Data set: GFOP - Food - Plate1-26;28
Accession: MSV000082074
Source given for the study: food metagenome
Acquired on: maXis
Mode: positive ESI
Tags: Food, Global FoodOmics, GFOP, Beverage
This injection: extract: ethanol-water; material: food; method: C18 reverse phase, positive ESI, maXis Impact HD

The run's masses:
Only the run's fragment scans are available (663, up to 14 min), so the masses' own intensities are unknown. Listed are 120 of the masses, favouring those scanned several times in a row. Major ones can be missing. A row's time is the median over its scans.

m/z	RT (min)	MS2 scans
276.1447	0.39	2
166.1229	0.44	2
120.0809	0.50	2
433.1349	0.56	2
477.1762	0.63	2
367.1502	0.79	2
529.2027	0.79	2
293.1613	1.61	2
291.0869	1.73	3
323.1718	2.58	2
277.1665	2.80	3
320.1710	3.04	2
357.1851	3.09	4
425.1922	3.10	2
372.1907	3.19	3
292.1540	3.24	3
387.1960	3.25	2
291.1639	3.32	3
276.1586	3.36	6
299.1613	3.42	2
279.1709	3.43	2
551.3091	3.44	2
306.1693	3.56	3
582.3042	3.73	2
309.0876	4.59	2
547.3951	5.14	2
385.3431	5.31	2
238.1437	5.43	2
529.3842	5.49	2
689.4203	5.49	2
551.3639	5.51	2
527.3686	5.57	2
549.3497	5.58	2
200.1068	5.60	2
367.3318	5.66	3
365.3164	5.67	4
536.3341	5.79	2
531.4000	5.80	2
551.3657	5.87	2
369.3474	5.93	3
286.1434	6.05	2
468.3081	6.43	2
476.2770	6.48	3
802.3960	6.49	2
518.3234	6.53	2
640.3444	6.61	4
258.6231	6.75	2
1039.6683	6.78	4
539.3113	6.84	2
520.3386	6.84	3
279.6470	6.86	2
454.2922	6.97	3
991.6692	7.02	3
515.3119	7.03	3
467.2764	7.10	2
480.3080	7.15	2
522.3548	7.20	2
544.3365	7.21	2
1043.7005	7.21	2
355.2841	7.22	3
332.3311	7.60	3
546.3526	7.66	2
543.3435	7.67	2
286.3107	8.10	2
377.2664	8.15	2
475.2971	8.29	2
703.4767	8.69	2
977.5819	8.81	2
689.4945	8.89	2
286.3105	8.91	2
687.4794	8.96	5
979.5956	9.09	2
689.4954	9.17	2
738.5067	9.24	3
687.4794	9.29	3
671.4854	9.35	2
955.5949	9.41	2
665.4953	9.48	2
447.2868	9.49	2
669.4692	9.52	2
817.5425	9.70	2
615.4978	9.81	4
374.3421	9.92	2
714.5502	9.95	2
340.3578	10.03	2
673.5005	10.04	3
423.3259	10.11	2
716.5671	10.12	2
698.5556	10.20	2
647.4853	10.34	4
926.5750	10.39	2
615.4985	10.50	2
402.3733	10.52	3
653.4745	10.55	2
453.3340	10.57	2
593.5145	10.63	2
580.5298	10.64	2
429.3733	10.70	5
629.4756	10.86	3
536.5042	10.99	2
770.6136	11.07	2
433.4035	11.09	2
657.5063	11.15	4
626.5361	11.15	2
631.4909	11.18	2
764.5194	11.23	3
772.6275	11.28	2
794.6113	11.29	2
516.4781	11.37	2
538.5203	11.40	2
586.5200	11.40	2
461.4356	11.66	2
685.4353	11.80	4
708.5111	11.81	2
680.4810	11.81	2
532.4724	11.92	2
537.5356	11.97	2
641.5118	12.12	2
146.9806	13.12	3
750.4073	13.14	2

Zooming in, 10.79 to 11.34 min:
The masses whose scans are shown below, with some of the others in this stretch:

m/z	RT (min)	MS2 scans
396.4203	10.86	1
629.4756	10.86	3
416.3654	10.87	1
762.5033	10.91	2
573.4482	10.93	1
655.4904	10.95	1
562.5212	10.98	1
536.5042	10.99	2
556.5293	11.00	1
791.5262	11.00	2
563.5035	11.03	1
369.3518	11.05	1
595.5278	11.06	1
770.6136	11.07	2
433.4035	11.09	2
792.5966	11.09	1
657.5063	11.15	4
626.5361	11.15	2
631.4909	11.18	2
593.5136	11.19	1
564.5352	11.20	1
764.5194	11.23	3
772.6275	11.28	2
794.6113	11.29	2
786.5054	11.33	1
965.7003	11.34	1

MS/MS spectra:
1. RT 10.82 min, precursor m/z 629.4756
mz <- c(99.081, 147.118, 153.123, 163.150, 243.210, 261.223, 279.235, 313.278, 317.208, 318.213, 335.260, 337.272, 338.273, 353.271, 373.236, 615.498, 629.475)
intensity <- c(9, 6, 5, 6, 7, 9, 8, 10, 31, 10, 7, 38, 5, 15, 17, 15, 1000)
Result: Tentative composition C37H66NaO6+. A better scan would help confirm this.
Fragment ions: 99.081 = C6H11O+; 243.210 = C18H27+; 261.223 = C18H29O+; 317.208 = C18H30NaO3+; 335.260 = C21H35O3+; 373.236 = C21H34NaO4+; 629.475 = C37H66NaO6+ precursor

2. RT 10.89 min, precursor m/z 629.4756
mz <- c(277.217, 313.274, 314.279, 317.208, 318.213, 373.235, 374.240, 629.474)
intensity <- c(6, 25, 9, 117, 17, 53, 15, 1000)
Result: Tentative composition C37H66NaO6+.
Fragment ions: 277.217 = C18H29O2+; 313.274 = C19H37O3+; 317.208 = C18H30NaO3+; 373.235 = C21H34NaO4+; 629.474 = C37H66NaO6+ precursor

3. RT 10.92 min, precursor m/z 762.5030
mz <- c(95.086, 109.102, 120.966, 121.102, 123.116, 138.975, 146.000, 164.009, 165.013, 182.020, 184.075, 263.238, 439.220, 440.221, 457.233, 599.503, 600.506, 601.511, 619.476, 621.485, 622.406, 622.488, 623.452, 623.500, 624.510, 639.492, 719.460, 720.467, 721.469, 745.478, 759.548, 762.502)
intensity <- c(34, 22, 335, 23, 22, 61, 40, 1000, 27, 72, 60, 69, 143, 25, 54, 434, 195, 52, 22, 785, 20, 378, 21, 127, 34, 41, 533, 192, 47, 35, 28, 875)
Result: The ion is C41H74NNaO8P+.
Fragment ions: 146.000 = C4H5NO3P+; 164.009 = C2H8NNaO4P+; 182.020 = C2H10NNaO5P+; 184.075 = C12H10NO+; 263.238 = C18H31O+; 439.220 = C21H37NaO6P+; 621.485 = C39H66NaO4+; 719.460 = C39H69NaO8P+ (C2H5N lost); 720.467 = C39H70NaO8P+•; 762.502 = C41H74NNaO8P+ precursor

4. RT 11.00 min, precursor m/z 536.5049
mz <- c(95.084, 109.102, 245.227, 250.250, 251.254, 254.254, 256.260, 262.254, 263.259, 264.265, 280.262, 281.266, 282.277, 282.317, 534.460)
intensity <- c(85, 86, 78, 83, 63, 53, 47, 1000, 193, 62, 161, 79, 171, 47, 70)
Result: A weak lead: Cer 34:2;O2, C34H65NO3, [M+H]+. Another ion of the same compound would help confirm this.
Fragment ions: 245.227 = C18H29+; 262.254 = C18H32N+; 280.262 = C18H34NO+; 282.317 = C19H40N+

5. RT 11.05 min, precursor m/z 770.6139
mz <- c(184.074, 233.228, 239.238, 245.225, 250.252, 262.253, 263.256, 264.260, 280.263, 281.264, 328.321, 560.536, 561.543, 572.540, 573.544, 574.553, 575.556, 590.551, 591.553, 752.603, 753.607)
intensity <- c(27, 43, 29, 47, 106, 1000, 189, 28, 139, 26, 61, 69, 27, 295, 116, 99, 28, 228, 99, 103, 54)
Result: Lipid HexCer 38:2;O3 (C44H83NO9, [M+H]+); chains and positions are not fixed.
Fragment ions: 245.225 = C18H29+; 250.252 = C17H32N+; 262.253 = C18H32N+; 280.263 = C18H34NO+; 328.321 = C20H42NO2+; 572.540 = C38H70NO2+; 574.553 = C38H72NO2+; 590.551 = C38H72NO3+; 752.603 = C44H82NO8+ (H2O lost)

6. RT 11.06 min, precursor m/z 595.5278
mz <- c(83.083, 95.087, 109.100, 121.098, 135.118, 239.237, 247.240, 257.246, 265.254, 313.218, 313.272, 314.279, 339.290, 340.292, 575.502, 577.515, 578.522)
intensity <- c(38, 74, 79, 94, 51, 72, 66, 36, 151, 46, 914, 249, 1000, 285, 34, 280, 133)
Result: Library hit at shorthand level: DG 16:0_18:1 | C37H70O5 | [M+H]+.
Fragment ions: 135.118 = C10H15+; 265.254 = C18H33O+; 339.290 = C21H39O3+

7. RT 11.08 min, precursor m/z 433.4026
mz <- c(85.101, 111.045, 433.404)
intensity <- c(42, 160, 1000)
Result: Tentative composition C29H53O2+.
Fragment ions: 85.101 = C6H13+; 111.045 = C6H7O2+; 433.404 = C29H53O2+ precursor

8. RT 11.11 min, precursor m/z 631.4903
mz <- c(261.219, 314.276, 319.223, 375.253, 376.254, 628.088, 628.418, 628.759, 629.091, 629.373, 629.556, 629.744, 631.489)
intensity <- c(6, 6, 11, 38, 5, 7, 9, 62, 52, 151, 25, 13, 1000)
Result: The ion is C37H68NaO6+.

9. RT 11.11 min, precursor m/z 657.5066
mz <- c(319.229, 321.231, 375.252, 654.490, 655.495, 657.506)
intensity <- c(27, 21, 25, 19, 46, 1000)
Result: The ion is C39H70NaO6+. A better scan would help confirm this.

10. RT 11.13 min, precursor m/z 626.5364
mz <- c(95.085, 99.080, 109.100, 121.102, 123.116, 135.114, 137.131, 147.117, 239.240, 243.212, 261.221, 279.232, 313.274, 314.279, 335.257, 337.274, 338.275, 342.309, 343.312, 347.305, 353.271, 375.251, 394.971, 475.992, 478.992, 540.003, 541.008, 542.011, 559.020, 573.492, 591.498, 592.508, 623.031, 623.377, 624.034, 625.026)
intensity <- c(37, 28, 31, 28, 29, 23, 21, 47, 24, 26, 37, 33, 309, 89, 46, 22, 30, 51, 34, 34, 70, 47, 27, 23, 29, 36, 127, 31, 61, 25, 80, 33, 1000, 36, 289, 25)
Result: Tentative composition C37H72NO6+. Another ion of the same compound would help confirm this. Some main peaks are unassigned, so the spectrum may be mixed.

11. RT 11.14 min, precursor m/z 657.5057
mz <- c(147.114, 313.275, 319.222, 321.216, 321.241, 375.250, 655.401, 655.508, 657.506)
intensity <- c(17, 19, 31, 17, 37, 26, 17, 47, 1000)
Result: Tentative composition C39H70NaO6+. A better scan would help confirm this.

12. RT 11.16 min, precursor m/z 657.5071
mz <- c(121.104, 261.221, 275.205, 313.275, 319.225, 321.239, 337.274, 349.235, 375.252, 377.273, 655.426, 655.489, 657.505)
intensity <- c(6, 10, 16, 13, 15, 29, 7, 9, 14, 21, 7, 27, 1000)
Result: Tentative composition C39H70NaO6+.
Fragment ions: 261.221 = C18H29O+; 313.275 = C19H37O3+; 319.225 = C18H32NaO3+; 321.239 = C18H34NaO3+; 337.274 = C21H37O3+; 349.235 = C19H34NaO4+; 657.505 = C39H70NaO6+ precursor

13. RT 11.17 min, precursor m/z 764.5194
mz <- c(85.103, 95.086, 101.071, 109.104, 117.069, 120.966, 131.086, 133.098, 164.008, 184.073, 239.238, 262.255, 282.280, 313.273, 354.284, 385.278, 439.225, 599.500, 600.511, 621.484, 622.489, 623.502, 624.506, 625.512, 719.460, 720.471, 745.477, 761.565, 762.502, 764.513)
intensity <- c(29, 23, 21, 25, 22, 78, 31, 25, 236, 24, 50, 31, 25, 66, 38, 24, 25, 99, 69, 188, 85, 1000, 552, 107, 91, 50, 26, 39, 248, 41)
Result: [M+H]+ of PE 38:6, C43H74NO8P (rule-based lipid annotation).
Fragment ions: 239.238 = C16H31O+; 313.273 = C19H37O3+

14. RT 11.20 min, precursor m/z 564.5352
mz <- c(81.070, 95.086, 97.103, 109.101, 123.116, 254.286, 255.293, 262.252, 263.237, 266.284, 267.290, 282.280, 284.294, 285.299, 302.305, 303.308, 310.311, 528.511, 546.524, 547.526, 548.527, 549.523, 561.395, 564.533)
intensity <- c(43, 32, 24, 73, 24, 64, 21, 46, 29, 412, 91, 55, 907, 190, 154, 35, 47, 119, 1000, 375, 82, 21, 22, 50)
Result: C36H70NO3+; most likely C36H69NO3 as [M+H]+. No structure assigned. Likely class: Sphingolipids.
Fragment ions: 81.070 = C6H9+; 109.101 = C8H13+; 262.252 = C18H32N+; 266.284 = C18H36N+; 282.280 = C18H36NO+; 284.294 = C18H38NO+; 302.305 = C18H40NO2+; 310.311 = C20H40NO+; 546.524 = C36H68NO2+ (H2O lost); 564.533 = C36H70NO3+ precursor

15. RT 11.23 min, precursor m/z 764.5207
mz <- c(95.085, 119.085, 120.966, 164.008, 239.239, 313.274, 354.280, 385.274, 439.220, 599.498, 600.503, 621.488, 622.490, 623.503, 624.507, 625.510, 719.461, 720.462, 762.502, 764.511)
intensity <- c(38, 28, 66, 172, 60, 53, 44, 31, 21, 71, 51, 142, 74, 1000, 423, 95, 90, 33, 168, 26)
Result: Level 3: PE 38:6 | C43H74NO8P | [M+H]+.
Fragment ions: 313.274 = C19H37O3+; 354.280 = C24H36NO+; 623.503 = C41H67O4+; 719.461 = C41H68O8P+ (C2H7N lost)

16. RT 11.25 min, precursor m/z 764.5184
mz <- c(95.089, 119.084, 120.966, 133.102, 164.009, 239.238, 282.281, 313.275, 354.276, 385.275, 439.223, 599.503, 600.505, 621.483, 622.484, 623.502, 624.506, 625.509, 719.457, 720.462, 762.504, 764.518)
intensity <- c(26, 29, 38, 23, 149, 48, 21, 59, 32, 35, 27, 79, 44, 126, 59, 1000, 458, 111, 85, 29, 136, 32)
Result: [M+H]+ of PE 38:6, C43H74NO8P (rule-based lipid annotation).
Fragment ions: 239.238 = C16H31O+; 313.275 = C19H37O3+; 599.503 = C39H67O4+; 764.518 = C43H75NO8P+ precursor

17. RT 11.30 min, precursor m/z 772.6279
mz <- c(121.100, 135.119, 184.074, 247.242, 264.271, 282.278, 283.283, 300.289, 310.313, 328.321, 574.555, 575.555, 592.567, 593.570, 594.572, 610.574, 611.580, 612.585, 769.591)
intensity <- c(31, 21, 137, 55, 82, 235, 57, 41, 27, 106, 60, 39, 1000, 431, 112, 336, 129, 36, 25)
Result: C44H86NO9+; most likely C44H85NO9 as [M+H]+. No structure assigned.
Fragment ions: 247.242 = C18H31+; 282.278 = C18H36NO+; 300.289 = C18H38NO2+; 328.321 = C20H42NO2+; 574.555 = C38H72NO2+; 592.567 = C38H74NO3+; 610.574 = C38H76NO4+

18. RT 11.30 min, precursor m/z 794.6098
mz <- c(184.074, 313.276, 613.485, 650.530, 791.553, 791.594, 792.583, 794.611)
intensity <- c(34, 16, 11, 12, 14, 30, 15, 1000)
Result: Appears at about the same time as scan 17, and the two masses fit one molecule, C44H85NO9, as [M+H]+ there and [M+Na]+ here. From this scan alone: [M+H]+ of PC O-38:5, C46H84NO7P (rule-based lipid annotation). Sum composition; the individual chains are not resolved.
Fragment ions: 184.074 = C5H15NO4P+; 313.276 = C22H35N+•; 650.530 = C39H73NO4P+; 794.611 = C46H85NO7P+ precursor

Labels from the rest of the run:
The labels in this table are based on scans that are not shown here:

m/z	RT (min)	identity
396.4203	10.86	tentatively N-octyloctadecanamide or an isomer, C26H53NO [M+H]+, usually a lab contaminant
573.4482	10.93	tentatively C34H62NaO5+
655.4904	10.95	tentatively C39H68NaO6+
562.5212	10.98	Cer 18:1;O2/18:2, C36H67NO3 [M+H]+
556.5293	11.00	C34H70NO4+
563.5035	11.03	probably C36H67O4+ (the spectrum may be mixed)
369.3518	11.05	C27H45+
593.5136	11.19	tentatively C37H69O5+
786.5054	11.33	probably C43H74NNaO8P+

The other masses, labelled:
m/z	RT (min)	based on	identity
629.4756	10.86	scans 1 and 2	tentatively C37H66NaO6+
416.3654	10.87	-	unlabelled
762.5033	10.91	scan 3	C41H74NNaO8P+
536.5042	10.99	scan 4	tentatively Cer 34:2;O2, C34H65NO3 [M+H]+
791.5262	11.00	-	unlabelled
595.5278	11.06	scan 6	putatively DG 16:0_18:1, C37H70O5 [M+H]+
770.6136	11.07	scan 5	HexCer 38:2;O3, C44H83NO9 [M+H]+
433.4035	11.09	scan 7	tentatively C29H53O2+
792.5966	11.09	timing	probably [M+Na]+ of the molecule that gives 770.6136 (HexCer 38:2;O3)
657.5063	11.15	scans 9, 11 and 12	probably C39H70NaO6+
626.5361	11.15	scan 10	tentatively C37H72NO6+ (the spectrum may be mixed)
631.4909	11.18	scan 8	probably C37H68NaO6+
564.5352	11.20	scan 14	probably C36H69NO3 [M+H]+
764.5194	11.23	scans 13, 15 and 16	PE 38:6, C43H74NO8P [M+H]+
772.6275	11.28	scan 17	probably C44H85NO9 [M+H]+
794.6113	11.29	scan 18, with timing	PC O-38:5, C46H84NO7P [M+H]+, though it may just be [M+Na]+ of the molecule that gives 772.6275 (C44H85NO9)
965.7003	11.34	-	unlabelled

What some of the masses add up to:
- At 11.07 min, 2 masses probably come from one molecule, HexCer 38:2;O3 (C44H83NO9): 770.6136 [M+H]+ and 792.5966 [M+Na]+.